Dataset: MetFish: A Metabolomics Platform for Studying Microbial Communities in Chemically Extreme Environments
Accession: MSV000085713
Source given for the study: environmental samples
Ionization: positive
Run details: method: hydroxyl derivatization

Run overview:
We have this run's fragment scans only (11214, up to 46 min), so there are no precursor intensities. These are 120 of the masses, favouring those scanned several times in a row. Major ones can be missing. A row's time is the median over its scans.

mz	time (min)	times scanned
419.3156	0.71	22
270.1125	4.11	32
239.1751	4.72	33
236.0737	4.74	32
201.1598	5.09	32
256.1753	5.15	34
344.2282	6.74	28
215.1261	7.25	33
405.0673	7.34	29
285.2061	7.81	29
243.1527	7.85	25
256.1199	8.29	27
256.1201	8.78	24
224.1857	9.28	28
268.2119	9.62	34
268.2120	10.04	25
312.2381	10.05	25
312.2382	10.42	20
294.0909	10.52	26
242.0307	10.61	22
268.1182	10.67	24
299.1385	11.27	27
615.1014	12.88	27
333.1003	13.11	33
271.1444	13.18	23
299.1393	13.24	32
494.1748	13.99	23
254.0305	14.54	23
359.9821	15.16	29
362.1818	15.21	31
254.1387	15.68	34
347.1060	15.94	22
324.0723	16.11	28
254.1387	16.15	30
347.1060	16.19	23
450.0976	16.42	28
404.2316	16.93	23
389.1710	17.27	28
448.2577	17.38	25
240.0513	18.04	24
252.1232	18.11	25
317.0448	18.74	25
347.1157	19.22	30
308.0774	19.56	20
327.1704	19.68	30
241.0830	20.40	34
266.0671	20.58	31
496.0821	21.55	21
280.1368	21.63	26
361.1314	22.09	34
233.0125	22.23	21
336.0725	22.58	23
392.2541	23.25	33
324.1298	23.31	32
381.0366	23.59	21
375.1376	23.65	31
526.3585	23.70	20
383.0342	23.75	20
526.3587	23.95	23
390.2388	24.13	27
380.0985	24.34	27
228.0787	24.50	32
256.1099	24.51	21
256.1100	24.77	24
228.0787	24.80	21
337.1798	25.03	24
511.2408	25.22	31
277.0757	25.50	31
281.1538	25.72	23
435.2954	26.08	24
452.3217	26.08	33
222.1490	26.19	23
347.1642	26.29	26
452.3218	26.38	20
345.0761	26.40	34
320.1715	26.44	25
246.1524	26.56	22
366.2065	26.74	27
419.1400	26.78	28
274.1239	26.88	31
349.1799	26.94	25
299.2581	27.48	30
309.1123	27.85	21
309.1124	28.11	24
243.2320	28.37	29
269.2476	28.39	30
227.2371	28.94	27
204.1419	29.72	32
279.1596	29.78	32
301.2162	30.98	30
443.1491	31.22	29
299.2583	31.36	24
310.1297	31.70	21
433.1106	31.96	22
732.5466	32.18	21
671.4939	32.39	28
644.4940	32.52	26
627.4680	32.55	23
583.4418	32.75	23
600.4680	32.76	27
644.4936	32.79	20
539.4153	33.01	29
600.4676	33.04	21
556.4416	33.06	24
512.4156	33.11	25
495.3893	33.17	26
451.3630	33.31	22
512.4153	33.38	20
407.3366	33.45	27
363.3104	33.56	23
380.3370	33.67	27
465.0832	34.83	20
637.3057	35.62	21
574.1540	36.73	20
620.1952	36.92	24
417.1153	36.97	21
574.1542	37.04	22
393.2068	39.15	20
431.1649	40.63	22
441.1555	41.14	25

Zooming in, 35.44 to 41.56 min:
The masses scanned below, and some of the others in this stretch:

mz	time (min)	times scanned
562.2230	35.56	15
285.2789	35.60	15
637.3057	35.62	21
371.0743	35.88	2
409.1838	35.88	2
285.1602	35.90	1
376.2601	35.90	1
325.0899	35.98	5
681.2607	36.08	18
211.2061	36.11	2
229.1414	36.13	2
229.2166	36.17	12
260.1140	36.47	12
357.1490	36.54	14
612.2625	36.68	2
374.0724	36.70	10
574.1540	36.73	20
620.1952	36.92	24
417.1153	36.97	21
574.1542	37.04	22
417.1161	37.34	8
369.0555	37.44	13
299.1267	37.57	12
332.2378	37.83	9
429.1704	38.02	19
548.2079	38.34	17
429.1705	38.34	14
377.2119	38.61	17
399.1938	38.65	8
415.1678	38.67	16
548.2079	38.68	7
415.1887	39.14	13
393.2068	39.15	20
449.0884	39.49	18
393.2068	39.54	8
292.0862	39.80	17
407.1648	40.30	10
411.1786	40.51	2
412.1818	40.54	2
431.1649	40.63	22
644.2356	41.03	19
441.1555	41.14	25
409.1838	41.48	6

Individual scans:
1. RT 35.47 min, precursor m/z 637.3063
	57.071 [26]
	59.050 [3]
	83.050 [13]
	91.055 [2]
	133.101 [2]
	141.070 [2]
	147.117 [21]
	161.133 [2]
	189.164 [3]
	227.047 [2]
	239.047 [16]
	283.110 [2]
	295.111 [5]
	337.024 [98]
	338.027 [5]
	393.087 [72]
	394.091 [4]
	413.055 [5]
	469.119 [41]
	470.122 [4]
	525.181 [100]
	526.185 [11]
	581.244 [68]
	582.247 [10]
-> Best ion formula, uncertain: C33H51O8P2+.
Peaks: 57.071 = C4H9+ | 83.050 = C5H7O+ | 147.117 = C11H15+ | 393.087 = C15H23O8P2+ | 413.055 = C17H19O8P2+ | 469.119 = C21H27O8P2+ | 525.181 = C25H35O8P2+ | 581.244 = C29H43O8P2+ (C4H8 lost)
Chance of each structure for C33H50O8P2 [M+H]+: 31% CC(C)(C)c1ccc(OP2(=O)OCC3(CO2)COP(=O)(Oc2ccc(C(C)(C)C)cc2C(C)(C)C)OC3)c(C(C)(C)C)c1 | 69% other

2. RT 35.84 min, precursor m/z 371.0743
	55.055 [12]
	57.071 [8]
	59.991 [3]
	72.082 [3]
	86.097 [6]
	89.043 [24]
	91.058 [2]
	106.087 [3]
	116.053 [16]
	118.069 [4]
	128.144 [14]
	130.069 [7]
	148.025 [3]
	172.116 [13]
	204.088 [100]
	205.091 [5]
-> Low-mass fragments fit 128.144 C8H18N+, 86.097 C5H12N+, 57.071 C4H9+, 55.055 C4H7+.

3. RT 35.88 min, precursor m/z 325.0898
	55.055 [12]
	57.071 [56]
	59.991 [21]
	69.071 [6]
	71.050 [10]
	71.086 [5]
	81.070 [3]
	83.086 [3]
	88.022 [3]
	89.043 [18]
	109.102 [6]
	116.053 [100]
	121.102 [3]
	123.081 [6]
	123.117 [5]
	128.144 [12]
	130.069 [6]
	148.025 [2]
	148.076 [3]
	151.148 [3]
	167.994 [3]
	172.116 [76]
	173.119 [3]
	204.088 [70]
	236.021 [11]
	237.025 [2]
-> Low-mass fragments fit 71.086 C5H11+, 69.071 C5H9+, 57.071 C4H9+, 55.055 C4H7+.

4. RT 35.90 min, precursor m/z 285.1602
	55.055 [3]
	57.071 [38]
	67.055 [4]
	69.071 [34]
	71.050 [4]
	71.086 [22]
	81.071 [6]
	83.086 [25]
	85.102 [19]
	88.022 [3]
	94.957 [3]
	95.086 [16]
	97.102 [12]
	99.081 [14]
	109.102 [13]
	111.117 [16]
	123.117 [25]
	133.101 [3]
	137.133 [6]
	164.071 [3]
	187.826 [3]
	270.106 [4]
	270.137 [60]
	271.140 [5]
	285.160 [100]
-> Best ion formula, uncertain: C17H21N2O2+. This scan alone may not settle the call.
Peaks: 55.055 = C4H7+ | 57.071 = C4H9+ | 67.055 = C5H7+ | 69.071 = C5H9+ | 71.050 = C4H7O+ | 71.086 = C5H11+ | 81.071 = C6H9+ | 83.086 = C6H11+ | 85.102 = C6H13+ | 95.086 = C7H11+ | 97.102 = C7H13+ | 99.081 = C6H11O+ | 109.102 = C8H13+ | 111.117 = C8H15+ | 123.117 = C9H15+ | 133.101 = C10H13+ | 137.133 = C10H17+ | 164.071 = C9H10NO2+ | 285.160 = C17H21N2O2+ precursor

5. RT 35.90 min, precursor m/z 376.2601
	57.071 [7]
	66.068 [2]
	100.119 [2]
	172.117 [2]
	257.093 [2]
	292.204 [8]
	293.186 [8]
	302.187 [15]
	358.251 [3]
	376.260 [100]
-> Likely CC(C)(C)C(=O)Nc1cc(NC(=O)C(C)(C)C)cc(NC(=O)C(C)(C)C)c1 (C21H33N3O3, [M+H]+).
Peaks: 57.071 = C4H9+ from *C(C)(C)C | 292.204 = C16H26N3O2+ from *Nc1cc(NC(=O)C(C)(C)C)cc(NC(=O)C(C)(C)C)c1 | 293.186 = C16H25N2O3+ (C5H9N lost) | 302.187 = C17H24N3O2+ (C4H10O lost) | 358.251 = C21H32N3O2+ (H2O lost) | 376.260 = C21H34N3O3+ precursor
Chance of each structure for C21H33N3O3 [M+H]+: 74% CC(C)(C)C(=O)Nc1cc(NC(=O)C(C)(C)C)cc(NC(=O)C(C)(C)C)c1 | 26% other

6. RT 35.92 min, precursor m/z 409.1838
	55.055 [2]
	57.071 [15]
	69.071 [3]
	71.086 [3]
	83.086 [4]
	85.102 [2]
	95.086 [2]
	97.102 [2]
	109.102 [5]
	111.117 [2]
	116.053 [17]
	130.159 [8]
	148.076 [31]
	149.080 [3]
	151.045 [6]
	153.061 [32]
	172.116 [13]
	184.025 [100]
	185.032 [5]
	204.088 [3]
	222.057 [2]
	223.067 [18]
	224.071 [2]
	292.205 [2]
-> Low-mass fragments fit 130.159 C8H20N+, 57.071 C4H9+.

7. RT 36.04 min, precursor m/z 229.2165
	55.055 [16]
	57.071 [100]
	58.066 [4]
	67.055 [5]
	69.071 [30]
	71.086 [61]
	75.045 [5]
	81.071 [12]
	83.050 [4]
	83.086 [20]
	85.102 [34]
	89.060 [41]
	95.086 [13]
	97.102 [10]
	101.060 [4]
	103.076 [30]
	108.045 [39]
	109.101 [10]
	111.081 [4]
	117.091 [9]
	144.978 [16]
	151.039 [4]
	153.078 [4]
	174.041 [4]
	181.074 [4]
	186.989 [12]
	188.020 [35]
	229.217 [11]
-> [M+H]+ of C14H28O2; a weak lead is Myristic acid, CCCCCCCCCCCCCC(=O)O or something close to it.
Peaks: 55.055 = C4H7+ | 57.071 = C4H9+ | 67.055 = C5H7+ | 69.071 = C5H9+ | 71.086 = C5H11+ | 75.045 = C3H7O2+ | 81.071 = C6H9+ | 83.050 = C5H7O+ | 83.086 = C6H11+ | 85.102 = C6H13+ | 95.086 = C7H11+ | 97.102 = C7H13+ | 101.060 = C5H9O2+ | 103.076 = C5H11O2+ | 109.101 = C8H13+ | 111.081 = C7H11O+ | 117.091 = C6H13O2+ | 229.217 = C14H29O2+ precursor
Chance of each structure for C14H28O2 [M+H]+: 15% Myristic acid, CCCCCCCCCCCCCC(=O)O | 85% other

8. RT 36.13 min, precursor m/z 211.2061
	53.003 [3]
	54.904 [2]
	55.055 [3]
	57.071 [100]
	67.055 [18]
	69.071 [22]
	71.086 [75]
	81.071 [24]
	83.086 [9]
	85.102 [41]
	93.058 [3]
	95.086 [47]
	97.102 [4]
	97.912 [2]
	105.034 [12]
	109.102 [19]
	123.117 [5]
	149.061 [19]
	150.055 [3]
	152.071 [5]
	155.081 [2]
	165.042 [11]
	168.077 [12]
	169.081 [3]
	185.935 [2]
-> Comes out with scan 7, and together they fit one molecule, C14H28O2, as [M+H]+ there and [M+H-H2O]+ here. [M+H-H2O]+ of C14H28O2; a weak lead is Myristic acid, CCCCCCCCCCCCCC(=O)O or something close to it.
Peaks: 57.071 = C4H9+ | 67.055 = C5H7+ | 69.071 = C5H9+ | 71.086 = C5H11+ | 81.071 = C6H9+ | 83.086 = C6H11+ | 85.102 = C6H13+ | 95.086 = C7H11+ | 97.102 = C7H13+ | 109.102 = C8H13+ | 123.117 = C9H15+ (C5H12O lost)
Chance of each structure for C14H28O2 [M+H-H2O]+: 33% Myristic acid, CCCCCCCCCCCCCC(=O)O | 8% 2-hydroxytetradecan-5-one, CCCCCCCCCC(=O)CCC(C)O | 5% 1-hydroxytetradecan-4-one, CCCCCCCCCCC(=O)CCCO | 54% other

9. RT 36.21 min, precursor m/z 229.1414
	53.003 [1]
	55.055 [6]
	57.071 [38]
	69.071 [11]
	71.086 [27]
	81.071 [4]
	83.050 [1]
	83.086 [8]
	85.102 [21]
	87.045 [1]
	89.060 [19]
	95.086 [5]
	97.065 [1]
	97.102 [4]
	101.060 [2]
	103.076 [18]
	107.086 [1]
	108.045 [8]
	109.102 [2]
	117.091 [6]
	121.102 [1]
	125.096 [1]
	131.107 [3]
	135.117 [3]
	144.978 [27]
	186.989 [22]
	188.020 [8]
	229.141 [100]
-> C10H22NaO4+; most likely C10H22O4 as [M+Na]+. No structure assigned. This scan alone may not settle the call.
Peaks: 55.055 = C4H7+ | 57.071 = C4H9+ | 69.071 = C5H9+ | 71.086 = C5H11+ | 81.071 = C6H9+ | 83.086 = C6H11+ | 85.102 = C6H13+ | 89.060 = C4H9O2+ | 95.086 = C7H11+ | 97.102 = C7H13+ | 101.060 = C5H9O2+ | 103.076 = C5H11O2+ | 109.102 = C8H13+ | 117.091 = C6H13O2+ | 131.107 = C7H15O2+ (C3H7NaO2 lost) | 135.117 = C10H15+ | 229.141 = C10H22NaO4+ precursor

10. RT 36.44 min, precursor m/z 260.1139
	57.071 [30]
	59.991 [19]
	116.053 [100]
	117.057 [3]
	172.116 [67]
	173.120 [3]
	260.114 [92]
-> Low-mass fragments fit 57.071 C4H9+. Tentative formulas, best first: C12H22NOS2+ 0.32.

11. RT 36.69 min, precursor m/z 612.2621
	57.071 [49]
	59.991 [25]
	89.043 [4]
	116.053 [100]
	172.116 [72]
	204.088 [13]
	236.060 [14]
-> Low-mass fragments fit 57.071 C4H9+. Tentative formulas, best first: C33H42NO8S+ 0.16.

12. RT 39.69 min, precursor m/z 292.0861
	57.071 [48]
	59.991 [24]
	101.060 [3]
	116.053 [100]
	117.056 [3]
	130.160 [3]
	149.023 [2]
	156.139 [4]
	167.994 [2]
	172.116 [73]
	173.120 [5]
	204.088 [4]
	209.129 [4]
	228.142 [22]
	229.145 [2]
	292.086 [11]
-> Losses from the precursor: C6H8O6 to 116.053. Low-mass fragments fit 57.071 C4H9+. Tentative formulas, best first: C11H18NO6S+ 0.27.

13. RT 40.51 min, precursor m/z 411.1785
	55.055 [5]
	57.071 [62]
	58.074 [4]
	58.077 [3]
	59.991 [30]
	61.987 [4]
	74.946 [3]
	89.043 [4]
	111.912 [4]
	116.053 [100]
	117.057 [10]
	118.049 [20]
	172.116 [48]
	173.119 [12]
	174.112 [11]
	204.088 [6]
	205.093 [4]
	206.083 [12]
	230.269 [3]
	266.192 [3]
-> Low-mass fragments fit 118.049 C4H8NO3+, 57.071 C4H9+.

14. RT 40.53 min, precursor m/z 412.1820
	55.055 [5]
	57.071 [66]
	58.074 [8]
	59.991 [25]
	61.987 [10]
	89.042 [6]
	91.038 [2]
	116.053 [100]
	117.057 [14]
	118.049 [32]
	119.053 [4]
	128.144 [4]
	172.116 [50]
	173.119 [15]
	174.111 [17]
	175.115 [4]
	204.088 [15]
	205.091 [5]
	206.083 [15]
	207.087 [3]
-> Low-mass fragments fit 118.049 C4H8NO3+, 57.071 C4H9+, 55.055 C4H7+.

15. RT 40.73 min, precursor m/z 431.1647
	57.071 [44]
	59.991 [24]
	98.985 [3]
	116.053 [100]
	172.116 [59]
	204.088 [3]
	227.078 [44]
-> Low-mass fragments fit 57.071 C4H9+. Tentative formulas, best first: C22H27N2O5S+ 0.09.

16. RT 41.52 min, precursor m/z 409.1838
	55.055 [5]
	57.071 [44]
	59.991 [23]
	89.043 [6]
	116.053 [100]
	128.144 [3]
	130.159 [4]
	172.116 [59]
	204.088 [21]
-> Low-mass fragments fit 57.071 C4H9+, 55.055 C4H7+.

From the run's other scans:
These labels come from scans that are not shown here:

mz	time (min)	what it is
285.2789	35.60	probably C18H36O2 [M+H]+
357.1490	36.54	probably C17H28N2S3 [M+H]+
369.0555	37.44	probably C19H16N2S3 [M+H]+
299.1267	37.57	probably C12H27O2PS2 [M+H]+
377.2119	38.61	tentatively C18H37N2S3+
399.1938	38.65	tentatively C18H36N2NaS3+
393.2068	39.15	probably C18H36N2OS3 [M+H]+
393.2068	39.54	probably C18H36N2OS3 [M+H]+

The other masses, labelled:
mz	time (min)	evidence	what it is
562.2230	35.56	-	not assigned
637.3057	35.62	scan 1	tentatively C33H51O8P2+
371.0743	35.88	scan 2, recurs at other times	not assigned (perhaps background, or a peak's tail)
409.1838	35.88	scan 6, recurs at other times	not assigned (perhaps background, or a peak's tail)
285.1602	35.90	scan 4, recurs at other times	tentatively C17H21N2O2+ (perhaps background, or a peak's tail)
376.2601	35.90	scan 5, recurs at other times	likely CC(C)(C)C(=O)Nc1cc(NC(=O)C(C)(C)C)cc(NC(=O)C(C)(C)C)c1, C21H33N3O3 [M+H]+, usually a lab contaminant (perhaps background, or a peak's tail)
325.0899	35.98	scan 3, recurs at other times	not assigned (perhaps background, or a peak's tail)
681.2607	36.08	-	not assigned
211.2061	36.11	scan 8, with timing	probably [M+H-H2O]+ of the molecule that gives 229.2166 (tentatively Myristic acid or an isomer)
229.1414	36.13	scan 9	probably C10H22O4 [M+Na]+
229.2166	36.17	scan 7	tentatively Myristic acid or an isomer, C14H28O2 [M+H]+
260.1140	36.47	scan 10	not assigned
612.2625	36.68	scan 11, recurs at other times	not assigned (perhaps background, or a peak's tail)
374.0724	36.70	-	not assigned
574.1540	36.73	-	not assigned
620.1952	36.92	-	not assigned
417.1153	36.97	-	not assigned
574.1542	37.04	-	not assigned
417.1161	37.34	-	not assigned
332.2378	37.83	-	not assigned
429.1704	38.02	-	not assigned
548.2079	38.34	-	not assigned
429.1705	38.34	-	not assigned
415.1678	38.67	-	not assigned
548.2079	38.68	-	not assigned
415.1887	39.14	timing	probably [M+Na]+ of the molecule that gives 393.2068 (C18H36N2OS3)
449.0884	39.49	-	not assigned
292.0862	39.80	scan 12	not assigned
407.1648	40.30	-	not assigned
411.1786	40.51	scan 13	not assigned
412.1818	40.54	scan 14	not assigned
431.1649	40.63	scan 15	not assigned
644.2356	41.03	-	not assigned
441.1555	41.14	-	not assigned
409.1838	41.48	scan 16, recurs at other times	not assigned (perhaps background, or a peak's tail)

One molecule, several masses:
- At 36.17 min, 2 masses probably come from one molecule, tentatively Myristic acid or an isomer (C14H28O2): 229.2166 [M+H]+ and 211.2061 [M+H-H2O]+.
- At 39.15 min, 2 masses probably come from one molecule, C18H36N2OS3: 393.2068 [M+H]+ and 415.1887 [M+Na]+.